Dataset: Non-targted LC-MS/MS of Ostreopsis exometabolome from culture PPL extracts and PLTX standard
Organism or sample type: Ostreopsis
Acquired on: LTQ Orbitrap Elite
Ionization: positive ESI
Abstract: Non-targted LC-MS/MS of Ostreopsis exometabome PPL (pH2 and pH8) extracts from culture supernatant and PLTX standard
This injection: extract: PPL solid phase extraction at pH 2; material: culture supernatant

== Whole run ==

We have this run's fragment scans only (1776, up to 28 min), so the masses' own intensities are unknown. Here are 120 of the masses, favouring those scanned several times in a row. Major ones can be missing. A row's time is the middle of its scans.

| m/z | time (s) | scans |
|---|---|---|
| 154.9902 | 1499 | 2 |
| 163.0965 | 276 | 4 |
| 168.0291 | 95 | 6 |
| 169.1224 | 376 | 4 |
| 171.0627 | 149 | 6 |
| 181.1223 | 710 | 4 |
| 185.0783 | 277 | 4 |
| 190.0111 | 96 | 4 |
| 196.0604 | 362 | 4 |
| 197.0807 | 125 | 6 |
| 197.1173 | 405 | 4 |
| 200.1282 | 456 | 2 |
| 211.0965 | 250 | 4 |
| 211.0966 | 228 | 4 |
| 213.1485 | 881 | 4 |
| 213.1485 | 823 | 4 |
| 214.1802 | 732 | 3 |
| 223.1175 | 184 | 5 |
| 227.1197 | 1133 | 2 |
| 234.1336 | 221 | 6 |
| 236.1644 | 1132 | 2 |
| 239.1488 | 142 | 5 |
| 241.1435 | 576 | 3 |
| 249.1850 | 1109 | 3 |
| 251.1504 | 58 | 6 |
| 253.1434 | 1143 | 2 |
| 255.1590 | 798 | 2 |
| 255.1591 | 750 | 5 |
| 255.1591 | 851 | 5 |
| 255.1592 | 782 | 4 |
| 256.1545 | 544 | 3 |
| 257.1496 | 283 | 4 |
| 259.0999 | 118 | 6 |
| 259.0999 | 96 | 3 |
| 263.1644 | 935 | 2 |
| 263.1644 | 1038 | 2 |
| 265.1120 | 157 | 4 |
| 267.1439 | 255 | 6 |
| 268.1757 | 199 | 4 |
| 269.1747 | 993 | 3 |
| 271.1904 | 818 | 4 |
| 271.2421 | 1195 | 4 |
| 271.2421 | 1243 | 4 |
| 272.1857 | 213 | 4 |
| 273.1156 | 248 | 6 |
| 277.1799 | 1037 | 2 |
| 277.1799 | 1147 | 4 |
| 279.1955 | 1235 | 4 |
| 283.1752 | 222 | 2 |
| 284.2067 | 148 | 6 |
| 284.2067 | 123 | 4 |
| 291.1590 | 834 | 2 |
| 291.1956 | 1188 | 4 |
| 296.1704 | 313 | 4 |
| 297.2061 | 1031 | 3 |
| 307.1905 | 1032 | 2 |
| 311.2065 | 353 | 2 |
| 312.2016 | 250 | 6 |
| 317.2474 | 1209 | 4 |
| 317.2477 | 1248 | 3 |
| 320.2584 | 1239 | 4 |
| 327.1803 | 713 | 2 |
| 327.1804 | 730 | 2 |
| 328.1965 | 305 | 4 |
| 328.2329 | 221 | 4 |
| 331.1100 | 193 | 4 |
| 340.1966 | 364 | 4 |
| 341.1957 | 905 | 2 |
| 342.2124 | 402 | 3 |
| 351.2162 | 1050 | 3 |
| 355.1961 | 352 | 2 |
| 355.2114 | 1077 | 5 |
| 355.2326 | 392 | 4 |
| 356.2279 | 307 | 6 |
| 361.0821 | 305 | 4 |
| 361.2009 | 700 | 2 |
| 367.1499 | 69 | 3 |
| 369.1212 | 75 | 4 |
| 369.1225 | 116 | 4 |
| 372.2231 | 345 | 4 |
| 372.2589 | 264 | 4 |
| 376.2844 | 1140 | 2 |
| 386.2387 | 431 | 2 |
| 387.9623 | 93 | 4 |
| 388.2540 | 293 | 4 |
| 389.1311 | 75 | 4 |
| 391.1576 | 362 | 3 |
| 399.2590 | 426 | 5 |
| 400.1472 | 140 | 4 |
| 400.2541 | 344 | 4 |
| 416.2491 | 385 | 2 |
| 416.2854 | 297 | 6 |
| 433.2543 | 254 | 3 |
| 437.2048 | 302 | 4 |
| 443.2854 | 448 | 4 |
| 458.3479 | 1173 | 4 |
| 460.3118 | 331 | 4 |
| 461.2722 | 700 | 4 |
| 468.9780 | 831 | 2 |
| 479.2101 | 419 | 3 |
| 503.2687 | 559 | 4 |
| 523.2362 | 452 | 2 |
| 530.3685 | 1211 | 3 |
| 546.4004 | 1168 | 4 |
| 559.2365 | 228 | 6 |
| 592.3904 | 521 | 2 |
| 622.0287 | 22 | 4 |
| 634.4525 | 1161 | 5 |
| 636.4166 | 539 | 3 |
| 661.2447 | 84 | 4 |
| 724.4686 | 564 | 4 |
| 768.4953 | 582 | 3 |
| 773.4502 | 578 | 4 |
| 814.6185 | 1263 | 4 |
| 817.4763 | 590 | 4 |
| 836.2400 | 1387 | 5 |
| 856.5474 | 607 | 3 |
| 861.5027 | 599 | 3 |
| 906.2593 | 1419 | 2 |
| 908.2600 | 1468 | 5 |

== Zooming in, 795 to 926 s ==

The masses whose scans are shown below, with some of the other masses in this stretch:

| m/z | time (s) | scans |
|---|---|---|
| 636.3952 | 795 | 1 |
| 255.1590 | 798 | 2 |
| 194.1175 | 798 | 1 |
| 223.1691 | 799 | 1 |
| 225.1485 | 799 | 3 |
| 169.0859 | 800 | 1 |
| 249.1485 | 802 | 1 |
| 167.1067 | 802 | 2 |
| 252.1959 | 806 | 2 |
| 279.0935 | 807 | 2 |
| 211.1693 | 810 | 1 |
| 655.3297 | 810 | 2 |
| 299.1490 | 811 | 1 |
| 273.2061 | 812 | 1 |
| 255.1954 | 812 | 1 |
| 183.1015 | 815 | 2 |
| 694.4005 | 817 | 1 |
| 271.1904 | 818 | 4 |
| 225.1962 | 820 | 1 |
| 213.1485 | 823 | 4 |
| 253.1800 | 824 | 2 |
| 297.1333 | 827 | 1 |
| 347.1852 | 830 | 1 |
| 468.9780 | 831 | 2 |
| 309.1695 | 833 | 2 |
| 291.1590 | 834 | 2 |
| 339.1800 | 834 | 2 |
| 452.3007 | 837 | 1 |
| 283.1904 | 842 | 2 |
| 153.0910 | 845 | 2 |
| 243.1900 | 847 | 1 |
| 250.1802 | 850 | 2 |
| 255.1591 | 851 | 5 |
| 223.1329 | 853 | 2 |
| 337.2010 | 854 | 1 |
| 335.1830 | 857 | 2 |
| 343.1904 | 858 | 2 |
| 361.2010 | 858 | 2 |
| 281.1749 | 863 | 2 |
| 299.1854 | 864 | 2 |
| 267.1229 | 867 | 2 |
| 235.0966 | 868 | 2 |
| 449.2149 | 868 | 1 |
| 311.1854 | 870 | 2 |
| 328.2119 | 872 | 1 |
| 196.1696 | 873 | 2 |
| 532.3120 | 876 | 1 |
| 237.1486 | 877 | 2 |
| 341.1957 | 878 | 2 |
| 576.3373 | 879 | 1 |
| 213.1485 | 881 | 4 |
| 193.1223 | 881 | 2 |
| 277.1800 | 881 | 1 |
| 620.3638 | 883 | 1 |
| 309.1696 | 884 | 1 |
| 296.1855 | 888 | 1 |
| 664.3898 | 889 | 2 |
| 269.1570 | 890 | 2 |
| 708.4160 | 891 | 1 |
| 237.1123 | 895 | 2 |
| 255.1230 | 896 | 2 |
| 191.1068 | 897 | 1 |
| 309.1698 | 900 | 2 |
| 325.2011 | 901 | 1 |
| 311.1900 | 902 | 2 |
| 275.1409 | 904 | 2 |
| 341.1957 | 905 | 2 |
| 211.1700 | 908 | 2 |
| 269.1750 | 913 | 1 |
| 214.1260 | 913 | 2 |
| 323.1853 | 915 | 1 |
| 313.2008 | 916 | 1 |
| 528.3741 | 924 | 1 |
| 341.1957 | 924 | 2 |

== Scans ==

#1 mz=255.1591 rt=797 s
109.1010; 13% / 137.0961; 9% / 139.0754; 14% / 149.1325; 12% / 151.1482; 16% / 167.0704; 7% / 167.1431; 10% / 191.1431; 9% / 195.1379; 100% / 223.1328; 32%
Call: The ion is C14H23O4+. Confidence 0.99.
Peaks:
- 223.1328 = C13H19O3+ (loss of CH4O)
- 195.1379 = C12H19O2+ (loss of C2H4O2)
- 191.1431 = C13H19O+ (loss of CH2O2 + H2O)
- 167.1431 = C11H19O+ (loss of C3H4O3)
- 167.0704 = C9H11O3+ (loss of C5H12O)
- 151.1482 = C11H19+ (loss of C3H4O4)
- 149.1325 = C11H17+ (loss of C3H6O4)
- 139.0754 = C8H11O2+ (loss of C6H12O2)
- 137.0961 = C9H13O+ (loss of C5H10O3)
- 109.1010 = C8H13+ (loss of C6H10O4)

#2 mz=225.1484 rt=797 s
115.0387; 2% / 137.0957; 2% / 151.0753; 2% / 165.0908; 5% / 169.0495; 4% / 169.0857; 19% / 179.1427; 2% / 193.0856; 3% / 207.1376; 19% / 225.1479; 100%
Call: Ion C13H21O3+, likely [M+H]+ of C13H20O3; structure open. Confidence 0.98.
Peaks:
- 225.1479 = precursor
- 207.1376 = C13H19O2+ (loss of H2O)
- 179.1427 = C12H19O+ (loss of CH2O2)
- 169.0857 = C9H13O3+ (loss of C4H8)
- 165.0908 = C10H13O2+ (loss of C3H8O)
- 151.0753 = C9H11O2+ (loss of C4H10O)
- 137.0957 = C9H13O+ (loss of C4H8O2)
- 115.0387 = C5H7O3+ (loss of C8H14)

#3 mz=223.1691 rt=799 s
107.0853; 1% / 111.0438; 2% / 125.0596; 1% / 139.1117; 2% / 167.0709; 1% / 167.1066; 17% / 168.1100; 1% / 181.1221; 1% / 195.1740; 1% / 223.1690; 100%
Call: Ion C14H23O2+, likely [M+H]+ of C14H22O2; structure open. Confidence 0.72.
Peaks:
- 223.1690 = precursor
- 195.1740 = C13H23O+ (loss of CO)
- 181.1221 = C11H17O2+ (loss of C3H6)
- 167.1066 = C10H15O2+ (loss of C4H8)
- 139.1117 = C9H15O+ (loss of C5H8O)
- 125.0596 = C7H9O2+ (loss of C7H14)
- 111.0438 = C6H7O2+ (loss of C8H16)
- 107.0853 = C8H11+ (loss of C6H12O2)

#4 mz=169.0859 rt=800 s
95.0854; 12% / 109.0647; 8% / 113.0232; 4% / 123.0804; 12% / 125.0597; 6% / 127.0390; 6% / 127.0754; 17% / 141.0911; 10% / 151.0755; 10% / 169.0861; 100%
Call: The ion is C9H13O3+. Confidence 1.00.
Peaks:
- 169.0861 = precursor
- 151.0755 = C9H11O2+ (loss of H2O)
- 141.0911 = C8H13O2+ (loss of CO)
- 127.0754 = C7H11O2+ (loss of C2H2O)
- 127.0390 = C6H7O3+ (loss of C3H6)
- 125.0597 = C7H9O2+ (loss of C2H4O)
- 123.0804 = C8H11O+ (loss of CH2O2)
- 113.0232 = C5H5O3+ (loss of C4H8)
- 109.0647 = C7H9O+ (loss of C2H4O2)
- 95.0854 = C7H11+ (loss of C2H2O3)

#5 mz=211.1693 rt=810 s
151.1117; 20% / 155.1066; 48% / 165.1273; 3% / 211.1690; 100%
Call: Ion C13H23O2+, likely [M+H]+ of C13H22O2; structure open. Confidence 0.79.
Peaks:
- 211.1690 = precursor
- 165.1273 = C11H17O+ (loss of C2H6O)
- 155.1066 = C9H15O2+ (loss of C4H8)
- 151.1117 = C10H15O+ (loss of C3H8O)

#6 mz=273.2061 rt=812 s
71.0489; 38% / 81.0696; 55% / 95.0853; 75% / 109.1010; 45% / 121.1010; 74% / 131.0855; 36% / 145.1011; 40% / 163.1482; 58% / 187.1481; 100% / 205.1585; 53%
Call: Tentatively the lipid FA 14:1;O2 methyl ester (C15H28O4, [M+H]+). Confidence 0.53.
Peaks:
- 205.1585 = C14H21O+
- 187.1481 = C14H19+
- 163.1482 = C12H19+
- 145.1011 = C11H13+
- 131.0855 = C10H11+
- 121.1010 = C9H13+
- 109.1010 = C8H13+ (loss of C7H16O4)
- 95.0853 = C7H11+ (loss of C8H18O4)
- 81.0696 = C6H9+ (loss of C9H20O4)
- 71.0489 = C4H7O+

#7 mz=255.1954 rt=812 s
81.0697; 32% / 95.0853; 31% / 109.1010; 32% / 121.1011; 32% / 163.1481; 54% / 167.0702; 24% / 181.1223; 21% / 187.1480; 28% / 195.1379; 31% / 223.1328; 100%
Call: Elutes with scan 6, and together they fit one molecule, C15H28O4, as [M+H]+ there and [M+H-H2O]+ here. So this ion is probably C15H27O3+.
Peaks:
- 195.1379 = C12H19O2+ (loss of C3H8O)
- 187.1480 = C14H19+
- 181.1223 = C11H17O2+ (loss of C4H10O)
- 163.1481 = C12H19+ (loss of C3H8O3)
- 121.1011 = C9H13+ (loss of C6H14O3)
- 109.1010 = C8H13+ (loss of C7H14O3)
- 95.0853 = C7H11+ (loss of C8H16O3)
- 81.0697 = C6H9+ (loss of C9H18O3)

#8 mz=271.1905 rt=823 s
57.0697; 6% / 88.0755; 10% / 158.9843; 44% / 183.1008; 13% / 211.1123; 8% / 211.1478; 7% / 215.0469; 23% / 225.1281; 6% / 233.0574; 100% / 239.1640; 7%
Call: Ion formula probably C15H27O4+. A better scan would help confirm this.

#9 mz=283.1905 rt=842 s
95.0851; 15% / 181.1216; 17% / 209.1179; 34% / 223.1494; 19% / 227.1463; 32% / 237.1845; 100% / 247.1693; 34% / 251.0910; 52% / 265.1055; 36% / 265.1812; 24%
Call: Ion C16H27O4+, likely [M+H]+ of C16H26O4; structure open. Confidence 0.83.
Peaks:
- 247.1693 = C16H23O2+ (loss of 2 H2O)
- 237.1845 = C15H25O2+ (loss of CH2O2)
- 209.1179 = C12H17O3+ (loss of C4H10O)
- 181.1216 = C11H17O2+ (loss of C5H10O2)
- 95.0851 = C7H11+ (loss of C9H16O4)

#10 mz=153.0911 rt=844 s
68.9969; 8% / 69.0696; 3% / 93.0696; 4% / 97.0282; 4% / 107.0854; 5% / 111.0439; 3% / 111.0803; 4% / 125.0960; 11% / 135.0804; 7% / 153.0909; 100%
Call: Ion C9H13O2+, likely [M+H]+ of C9H12O2; structure open. Confidence 0.86.
Peaks:
- 153.0909 = precursor
- 135.0804 = C9H11O+ (loss of H2O)
- 125.0960 = C8H13O+ (loss of CO)
- 111.0803 = C7H11O+ (loss of C2H2O)
- 111.0439 = C6H7O2+ (loss of C3H6)
- 107.0854 = C8H11+ (loss of CH2O2)
- 97.0282 = C5H5O2+ (loss of C4H8)
- 93.0696 = C7H9+ (loss of C2H4O2)
- 69.0696 = C5H9+ (loss of C4H4O2)
- 68.9969 = C3HO2+ (loss of C6H12)

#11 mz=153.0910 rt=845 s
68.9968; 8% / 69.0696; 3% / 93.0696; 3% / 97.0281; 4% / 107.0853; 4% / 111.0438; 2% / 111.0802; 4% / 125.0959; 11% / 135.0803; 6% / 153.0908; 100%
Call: Ion C9H13O2+, likely [M+H]+ of C9H12O2; structure open. Confidence 0.86.
Peaks:
- 153.0908 = precursor
- 135.0803 = C9H11O+ (loss of H2O)
- 125.0959 = C8H13O+ (loss of CO)
- 111.0802 = C7H11O+ (loss of C2H2O)
- 111.0438 = C6H7O2+ (loss of C3H6)
- 107.0853 = C8H11+ (loss of CH2O2)
- 97.0281 = C5H5O2+ (loss of C4H8)
- 93.0696 = C7H9+ (loss of C2H4O2)
- 69.0696 = C5H9+ (loss of C4H4O2)
- 68.9968 = C3HO2+ (loss of C6H12)

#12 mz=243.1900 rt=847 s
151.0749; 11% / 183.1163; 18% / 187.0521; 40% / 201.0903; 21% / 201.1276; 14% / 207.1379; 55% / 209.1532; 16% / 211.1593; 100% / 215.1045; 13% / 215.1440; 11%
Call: No confident match or formula.

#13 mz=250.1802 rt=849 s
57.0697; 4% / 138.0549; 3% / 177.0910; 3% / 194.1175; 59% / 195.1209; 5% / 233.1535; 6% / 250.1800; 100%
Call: [M+H]+ of C15H23NO2; best candidate, uncertain: 3,5-ditert-butyl-4-hydroxybenzamide, CC(C)(C)c1cc(C(N)=O)cc(C(C)(C)C)c1O. Confidence 0.61. Likely class: Benzene and substituted derivatives.
Peaks:
- 250.1800 = precursor
- 233.1535 = C15H21O2+ (loss of NH3)
- 194.1175 = C11H16NO2+ (loss of C4H8)
- 177.0910 = C11H13O2+ (loss of C4H11N)
- 138.0549 = C7H8NO2+ (loss of C8H16)
- 57.0697 = C4H9+ (loss of C11H15NO2)
Ranked candidates for C15H23NO2 [M+H]+:
- 3,5-ditert-butyl-4-hydroxybenzamide, CC(C)(C)c1cc(C(N)=O)cc(C(C)(C)C)c1O 61%
- 2,3-ditert-butyl-4-hydroxybenzamide, CC(C)(C)c1c(O)ccc(C(N)=O)c1C(C)(C)C 4%
- not listed 35%

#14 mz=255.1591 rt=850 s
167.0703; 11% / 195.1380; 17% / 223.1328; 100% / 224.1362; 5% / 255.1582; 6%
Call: Ion C14H23O4+, likely [M+H]+ of C14H22O4; structure open. Confidence 0.98.
Peaks:
- 255.1582 = precursor
- 223.1328 = C13H19O3+ (loss of CH4O)
- 195.1380 = C12H19O2+ (loss of C2H4O2)
- 167.0703 = C9H11O3+ (loss of C5H12O)

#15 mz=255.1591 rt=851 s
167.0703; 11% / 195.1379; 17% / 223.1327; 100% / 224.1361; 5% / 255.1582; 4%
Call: Ion C14H23O4+, likely [M+H]+ of C14H22O4; structure open. Confidence 0.98.
Peaks:
- 255.1582 = precursor
- 223.1327 = C13H19O3+ (loss of CH4O)
- 195.1379 = C12H19O2+ (loss of C2H4O2)
- 167.0703 = C9H11O3+ (loss of C5H12O)

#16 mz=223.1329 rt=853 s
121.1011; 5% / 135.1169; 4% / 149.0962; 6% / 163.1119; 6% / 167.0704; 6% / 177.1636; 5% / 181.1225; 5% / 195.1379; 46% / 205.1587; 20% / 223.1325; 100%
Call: The ion is C13H19O3+. Confidence 0.99.
Peaks:
- 223.1325 = precursor
- 195.1379 = C12H19O2+ (loss of CO)
- 181.1225 = C11H17O2+ (loss of C2H2O)
- 167.0704 = C9H11O3+ (loss of C4H8)
- 163.1119 = C11H15O+ (loss of C2H4O2)
- 149.0962 = C10H13O+ (loss of C3H6O2)
- 135.1169 = C10H15+ (loss of C3H4O3)
- 121.1011 = C9H13+ (loss of C4H6O3)

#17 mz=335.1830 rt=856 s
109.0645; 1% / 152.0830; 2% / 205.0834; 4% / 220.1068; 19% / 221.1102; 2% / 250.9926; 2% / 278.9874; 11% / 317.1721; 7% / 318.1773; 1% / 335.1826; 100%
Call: Ion C17H28NaO5+, likely [M+Na]+ of C17H28O5; structure open. A better scan would help confirm this. Confidence 0.72.
Peaks:
- 335.1826 = precursor
- 317.1721 = C17H26NaO4+ (loss of H2O)
- 205.0834 = C10H14NaO3+ (loss of C7H14O2)
- 152.0830 = C9H12O2+•
- 109.0645 = C7H9O+

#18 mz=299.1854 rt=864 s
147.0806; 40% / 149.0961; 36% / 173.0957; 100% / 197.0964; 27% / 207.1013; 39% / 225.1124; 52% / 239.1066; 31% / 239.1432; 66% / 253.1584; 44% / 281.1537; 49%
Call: Probably not a sample metabolite as such: calcium adduct ion, CaC11H30N3O2Na+. Confidence 0.51.

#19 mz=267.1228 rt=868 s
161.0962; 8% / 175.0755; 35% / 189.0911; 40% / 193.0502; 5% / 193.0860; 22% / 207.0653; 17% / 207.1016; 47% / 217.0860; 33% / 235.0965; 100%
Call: Ion C14H19O5+, likely [M+H]+ of C14H18O5; structure open. Confidence 0.88.
Peaks:
- 235.0965 = C13H15O4+ (loss of CH4O)
- 217.0860 = C13H13O3+
- 207.1016 = C12H15O3+ (loss of C2H4O2)
- 207.0653 = C11H11O4+ (loss of C3H8O)
- 193.0860 = C11H13O3+ (loss of C3H6O2)
- 193.0502 = C10H9O4+ (loss of C4H10O)
- 189.0911 = C12H13O2+ (loss of C2H6O3)
- 175.0755 = C11H11O2+ (loss of C3H8O3)
- 161.0962 = C11H13O+ (loss of C3H6O4)

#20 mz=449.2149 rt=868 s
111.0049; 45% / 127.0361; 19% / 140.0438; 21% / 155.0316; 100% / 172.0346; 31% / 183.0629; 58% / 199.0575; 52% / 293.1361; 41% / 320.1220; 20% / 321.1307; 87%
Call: Ranked ion formulas (unconfirmed): C22H34NaO8+, score 0.52. Top candidate: [M+Na]+ of C22H34O8. If C22H34NaO8+: assigned product ions: 321.1307 C15H22NaO6+, 293.1361 C14H22NaO5+, 199.0575 C7H12NaO5+, 183.0629 C7H12NaO4+, 155.0316 C5H8NaO4+, 127.0361 C4H8NaO3+, 111.0049 C3H4NaO3+.

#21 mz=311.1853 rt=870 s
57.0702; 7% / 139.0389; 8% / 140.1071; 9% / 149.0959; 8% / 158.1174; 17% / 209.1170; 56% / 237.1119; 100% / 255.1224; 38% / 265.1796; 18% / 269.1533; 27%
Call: Ion formula probably C17H27O5+. Confidence 0.81.
Peaks:
- 265.1796 = C16H25O3+ (loss of CH2O2)
- 255.1224 = C13H19O5+ (loss of C4H8)
- 237.1119 = C13H17O4+ (loss of C4H10O)
- 209.1170 = C12H17O3+ (loss of C5H10O2)
- 149.0959 = C10H13O+ (loss of C7H14O4)
- 139.0389 = C7H7O3+ (loss of C10H20O2)
- 57.0702 = C4H9+

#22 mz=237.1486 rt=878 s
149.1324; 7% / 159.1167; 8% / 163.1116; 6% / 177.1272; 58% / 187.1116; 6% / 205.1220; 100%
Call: Ion C14H21O3+, likely [M+H]+ of C14H20O3; structure open. Confidence 0.89.
Peaks:
- 205.1220 = C13H17O2+ (loss of CH4O)
- 187.1116 = C13H15O+
- 177.1272 = C12H17O+ (loss of C2H4O2)
- 163.1116 = C11H15O+ (loss of C3H6O2)
- 159.1167 = C12H15+ (loss of C2H6O3)
- 149.1324 = C11H17+ (loss of C3H4O3)

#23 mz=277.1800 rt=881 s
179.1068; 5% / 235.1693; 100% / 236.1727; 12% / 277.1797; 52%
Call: Ion C17H25O3+, likely [M+H]+ of C17H24O3; structure open. Confidence 0.74.
Peaks:
- 277.1797 = precursor
- 235.1693 = C15H23O2+ (loss of C2H2O)
- 179.1068 = C11H15O2+ (loss of C6H10O)
Ranked candidates for C17H24O3 [M+H]+:
- (3,6-ditert-butyl-2-formylphenyl) acetate, CC(=O)Oc1c(C(C)(C)C)ccc(C(C)(C)C)c1C=O 9%
- (2,6-ditert-butyl-4-formylphenyl) acetate, CC(=O)Oc1c(C(C)(C)C)cc(C=O)cc1C(C)(C)C 4%
- CC(=O)OC=C1C=C(C(C)(C)C)C(=O)C(C(C)(C)C)=C1 3%
- not listed 84%

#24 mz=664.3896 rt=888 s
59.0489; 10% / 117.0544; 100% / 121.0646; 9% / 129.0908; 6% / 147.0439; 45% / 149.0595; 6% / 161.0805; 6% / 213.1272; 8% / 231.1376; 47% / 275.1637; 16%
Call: Ion formula probably C32H58NO13+. Confidence 0.51.
Peaks:
- 275.1637 = C17H23O3+
- 231.1376 = C15H19O2+
- 213.1272 = C15H17O+
- 161.0805 = C7H13O4+
- 149.0595 = C9H9O2+
- 147.0439 = C9H7O2+
- 129.0908 = C7H13O2+
- 121.0646 = C8H9O+
- 117.0544 = C5H9O3+
- 59.0489 = C3H7O+

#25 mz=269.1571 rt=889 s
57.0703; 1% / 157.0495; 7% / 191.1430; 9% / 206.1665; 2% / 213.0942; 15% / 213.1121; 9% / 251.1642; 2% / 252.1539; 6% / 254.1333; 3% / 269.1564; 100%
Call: Ion C15H25O2S+, likely [M+H]+ of C15H24O2S; structure open. Confidence 0.90.
Peaks:
- 269.1564 = precursor
- 254.1333 = C14H22O2S+•
- 252.1539 = C15H24OS+•
- 213.0942 = C11H17O2S+ (loss of C4H8)
- 206.1665 = C14H22O+•
- 191.1430 = C13H19O+ (loss of C2H6OS)
- 57.0703 = C4H9+
Ranked candidates for C15H24O2S [M+H]+:
- 2,6-ditert-butyl-4-methylsulfinylphenol, CS(=O)c1cc(C(C)(C)C)c(O)c(C(C)(C)C)c1 48%
- not listed 52%

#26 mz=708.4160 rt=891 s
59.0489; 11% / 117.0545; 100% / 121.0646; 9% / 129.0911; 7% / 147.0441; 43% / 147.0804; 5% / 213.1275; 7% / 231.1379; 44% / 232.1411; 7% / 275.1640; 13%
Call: Small ions: 129.0911 C7H13O2+, 121.0646 C8H9O+, 117.0545 C5H9O3+, 59.0489 C3H7O+.

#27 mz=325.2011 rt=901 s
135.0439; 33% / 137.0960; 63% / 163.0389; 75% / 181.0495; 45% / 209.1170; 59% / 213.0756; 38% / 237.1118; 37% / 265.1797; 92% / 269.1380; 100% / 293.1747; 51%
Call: Ion C18H29O5+, likely [M+H]+ of C18H28O5; structure open. Confidence 0.79.
Peaks:
- 293.1747 = C17H25O4+ (loss of CH4O)
- 269.1380 = C14H21O5+ (loss of C4H8)
- 265.1797 = C16H25O3+ (loss of C2H4O2)
- 237.1118 = C13H17O4+ (loss of C5H12O)
- 213.0756 = C10H13O5+ (loss of C8H16)
- 209.1170 = C12H17O3+ (loss of C6H12O2)
- 181.0495 = C9H9O4+ (loss of C9H20O)
- 163.0389 = C9H7O3+
- 137.0960 = C9H13O+ (loss of C9H16O4)
- 135.0439 = C8H7O2+ (loss of C10H22O3)

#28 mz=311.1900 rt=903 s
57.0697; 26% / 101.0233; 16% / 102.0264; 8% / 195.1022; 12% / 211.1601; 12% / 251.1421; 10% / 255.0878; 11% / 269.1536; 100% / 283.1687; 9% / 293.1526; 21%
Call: Small ions: 101.0233 C4H5O3+, 57.0697 C4H9+.

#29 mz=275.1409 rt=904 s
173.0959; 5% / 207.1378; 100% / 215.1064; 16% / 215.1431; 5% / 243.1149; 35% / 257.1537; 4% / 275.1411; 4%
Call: Mass differences fit CH4O to 243.1149. Ranked ion formulas (unconfirmed): C13H24O4P+, score 0.16.

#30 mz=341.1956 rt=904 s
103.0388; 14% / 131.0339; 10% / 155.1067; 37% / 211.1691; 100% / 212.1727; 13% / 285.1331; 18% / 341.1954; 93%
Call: Mass differences fit C4H8 to 285.1331. Ranked ion formulas (unconfirmed): C18H29O6+, score 0.77. If C18H29O6+: peaks explained: 285.1331 C14H21O6+, 211.1691 C13H23O2+, 155.1067 C9H15O2+, 131.0339 C5H7O4+, 103.0388 C4H7O3+.

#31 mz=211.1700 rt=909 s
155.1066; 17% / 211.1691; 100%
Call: Ion C13H23O2+, likely [M+H]+ of C13H22O2; structure open. Confidence 0.74.
Peaks:
- 211.1691 = precursor
- 155.1066 = C9H15O2+ (loss of C4H8)

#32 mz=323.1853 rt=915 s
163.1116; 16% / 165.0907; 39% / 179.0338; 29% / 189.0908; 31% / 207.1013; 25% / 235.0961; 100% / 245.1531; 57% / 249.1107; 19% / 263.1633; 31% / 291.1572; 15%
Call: Ion C18H27O5+, likely [M+H]+ of C18H26O5; structure open. Confidence 0.88.
Peaks:
- 263.1633 = C16H23O3+ (loss of C2H4O2)
- 245.1531 = C16H21O2+ (loss of C2H6O3)
- 235.0961 = C13H15O4+ (loss of C5H12O)
- 207.1013 = C12H15O3+ (loss of C6H12O2)
- 189.0908 = C12H13O2+ (loss of C6H14O3)
- 179.0338 = C9H7O4+ (loss of C9H20O)
- 165.0907 = C10H13O2+ (loss of C8H14O3)
- 163.1116 = C11H15O+ (loss of C7H12O4)

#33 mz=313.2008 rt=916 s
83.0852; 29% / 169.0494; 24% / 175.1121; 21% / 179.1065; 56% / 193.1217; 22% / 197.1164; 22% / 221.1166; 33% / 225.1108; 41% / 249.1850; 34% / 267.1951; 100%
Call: Ion C17H29O5+, likely [M+H]+ of C17H28O5; structure open. Confidence 0.85.
Peaks:
- 267.1951 = C16H27O3+ (loss of CH2O2)
- 249.1850 = C16H25O2+ (loss of CH2O2 + H2O)
- 197.1164 = C11H17O3+ (loss of C6H12O2)
- 193.1217 = C12H17O2+ (loss of C5H12O3)
- 179.1065 = C11H15O2+ (loss of C6H14O3)
- 169.0494 = C8H9O4+ (loss of C9H20O)
- 83.0852 = C6H11+

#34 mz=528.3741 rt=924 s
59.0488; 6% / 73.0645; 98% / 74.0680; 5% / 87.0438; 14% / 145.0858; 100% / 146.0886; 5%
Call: Ion C25H54NO10+, likely [M+NH4]+ of C25H50O10; structure open. Confidence 0.84.
Peaks:
- 145.0858 = C7H13O3+
- 87.0438 = C4H7O2+
- 73.0645 = C4H9O+
- 59.0488 = C3H7O+

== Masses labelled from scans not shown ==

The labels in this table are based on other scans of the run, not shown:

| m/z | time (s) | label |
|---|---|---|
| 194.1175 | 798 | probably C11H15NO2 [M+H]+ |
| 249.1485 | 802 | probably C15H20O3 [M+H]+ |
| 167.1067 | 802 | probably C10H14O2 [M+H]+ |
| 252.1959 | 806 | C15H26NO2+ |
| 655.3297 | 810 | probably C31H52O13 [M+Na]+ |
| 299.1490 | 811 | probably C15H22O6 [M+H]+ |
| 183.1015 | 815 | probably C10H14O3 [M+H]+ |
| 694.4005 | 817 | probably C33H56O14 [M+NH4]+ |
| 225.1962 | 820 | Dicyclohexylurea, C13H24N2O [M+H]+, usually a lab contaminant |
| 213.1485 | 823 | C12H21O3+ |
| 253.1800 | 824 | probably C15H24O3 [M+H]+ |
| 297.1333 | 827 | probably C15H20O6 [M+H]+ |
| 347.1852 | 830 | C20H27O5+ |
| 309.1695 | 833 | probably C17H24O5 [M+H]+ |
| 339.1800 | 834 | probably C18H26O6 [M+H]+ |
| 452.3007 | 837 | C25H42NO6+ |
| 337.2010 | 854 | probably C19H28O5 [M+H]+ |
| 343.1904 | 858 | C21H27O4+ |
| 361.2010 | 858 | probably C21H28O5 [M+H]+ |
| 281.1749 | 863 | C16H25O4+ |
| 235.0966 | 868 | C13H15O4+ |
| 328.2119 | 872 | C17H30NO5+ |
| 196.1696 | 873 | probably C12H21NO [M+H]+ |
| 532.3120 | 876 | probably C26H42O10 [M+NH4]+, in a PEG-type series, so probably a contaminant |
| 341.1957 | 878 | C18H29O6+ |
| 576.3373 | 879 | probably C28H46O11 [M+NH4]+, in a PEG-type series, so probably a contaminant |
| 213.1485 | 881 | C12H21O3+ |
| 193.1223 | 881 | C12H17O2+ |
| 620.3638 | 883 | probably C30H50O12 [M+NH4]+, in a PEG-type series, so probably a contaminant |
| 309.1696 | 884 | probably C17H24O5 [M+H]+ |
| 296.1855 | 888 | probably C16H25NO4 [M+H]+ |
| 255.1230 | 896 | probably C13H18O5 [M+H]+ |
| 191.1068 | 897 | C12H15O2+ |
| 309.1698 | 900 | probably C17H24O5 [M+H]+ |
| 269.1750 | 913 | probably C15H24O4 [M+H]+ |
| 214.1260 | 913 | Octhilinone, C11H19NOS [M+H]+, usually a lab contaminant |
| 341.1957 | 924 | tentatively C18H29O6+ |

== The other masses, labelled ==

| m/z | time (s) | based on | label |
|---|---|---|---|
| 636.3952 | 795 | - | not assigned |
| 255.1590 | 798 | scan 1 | C14H23O4+ |
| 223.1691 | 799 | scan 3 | probably C14H22O2 [M+H]+ |
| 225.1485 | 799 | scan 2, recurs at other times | probably C13H20O3 [M+H]+ (perhaps background, or a peak's tail) |
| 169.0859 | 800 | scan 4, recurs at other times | C9H13O3+ (perhaps background, or a peak's tail) |
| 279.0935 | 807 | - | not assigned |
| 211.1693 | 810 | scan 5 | probably C13H22O2 [M+H]+ |
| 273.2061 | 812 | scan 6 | tentatively FA 14:1;O2 methyl ester, C15H28O4 [M+H]+ |
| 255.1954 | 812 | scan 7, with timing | probably [M+H-H2O]+ of the molecule that gives 273.2061 (tentatively FA 14:1;O2 methyl ester) |
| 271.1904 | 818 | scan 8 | tentatively C15H27O4+ |
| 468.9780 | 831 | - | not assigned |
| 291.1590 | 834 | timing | probably [M+H-H2O]+ of the molecule that gives 309.1695 (C17H24O5) |
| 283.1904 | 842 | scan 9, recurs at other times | probably C16H26O4 [M+H]+ (perhaps background, or a peak's tail) |
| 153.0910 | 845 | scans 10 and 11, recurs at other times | probably C9H12O2 [M+H]+ (perhaps background, or a peak's tail) |
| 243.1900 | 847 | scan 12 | not assigned |
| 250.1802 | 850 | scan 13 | tentatively 3,5-ditert-butyl-4-hydroxybenzamide, C15H23NO2 [M+H]+, usually a lab contaminant |
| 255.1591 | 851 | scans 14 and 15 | probably C14H22O4 [M+H]+ |
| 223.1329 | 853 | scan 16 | C13H19O3+ |
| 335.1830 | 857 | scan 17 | probably C17H28O5 [M+Na]+ |
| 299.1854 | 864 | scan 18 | probably a calcium adduct ion |
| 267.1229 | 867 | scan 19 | probably C14H18O5 [M+H]+ |
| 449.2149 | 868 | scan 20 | not assigned |
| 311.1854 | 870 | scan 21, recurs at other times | tentatively C17H27O5+ (perhaps background, or a peak's tail) |
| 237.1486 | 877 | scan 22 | probably C14H20O3 [M+H]+ |
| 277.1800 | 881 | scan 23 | probably C17H24O3 [M+H]+ |
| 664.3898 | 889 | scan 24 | tentatively C32H58NO13+, in a PEG-type series, so probably a contaminant |
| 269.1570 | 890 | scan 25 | probably C15H24O2S [M+H]+ |
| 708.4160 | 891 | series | likely an ethoxylated polymer, one of a series 44.026 Da apart in neutral mass |
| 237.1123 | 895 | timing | probably [M+H-H2O]+ of the molecule that gives 255.1230 (C13H18O5) |
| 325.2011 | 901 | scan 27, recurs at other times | probably C18H28O5 [M+H]+ (perhaps background, or a peak's tail) |
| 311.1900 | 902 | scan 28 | not assigned |
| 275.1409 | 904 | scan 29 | not assigned |
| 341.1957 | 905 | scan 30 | not assigned |
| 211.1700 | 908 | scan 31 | probably C13H22O2 [M+H]+ |
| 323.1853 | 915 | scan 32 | probably C18H26O5 [M+H]+ |
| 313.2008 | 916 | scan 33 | probably C17H28O5 [M+H]+ |
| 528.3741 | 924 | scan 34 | probably C25H50O10 [M+NH4]+ |

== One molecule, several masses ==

- At 812 s, 2 masses probably come from one molecule, tentatively FA 14:1;O2 methyl ester (C15H28O4): 273.2061 [M+H]+ and 255.1954 [M+H-H2O]+.
- At 833 s, 2 masses probably come from one molecule, C17H24O5: 309.1695 [M+H]+ and 291.1590 [M+H-H2O]+.
- At 896 s, 2 masses probably come from one molecule, C13H18O5: 255.1230 [M+H]+ and 237.1123 [M+H-H2O]+.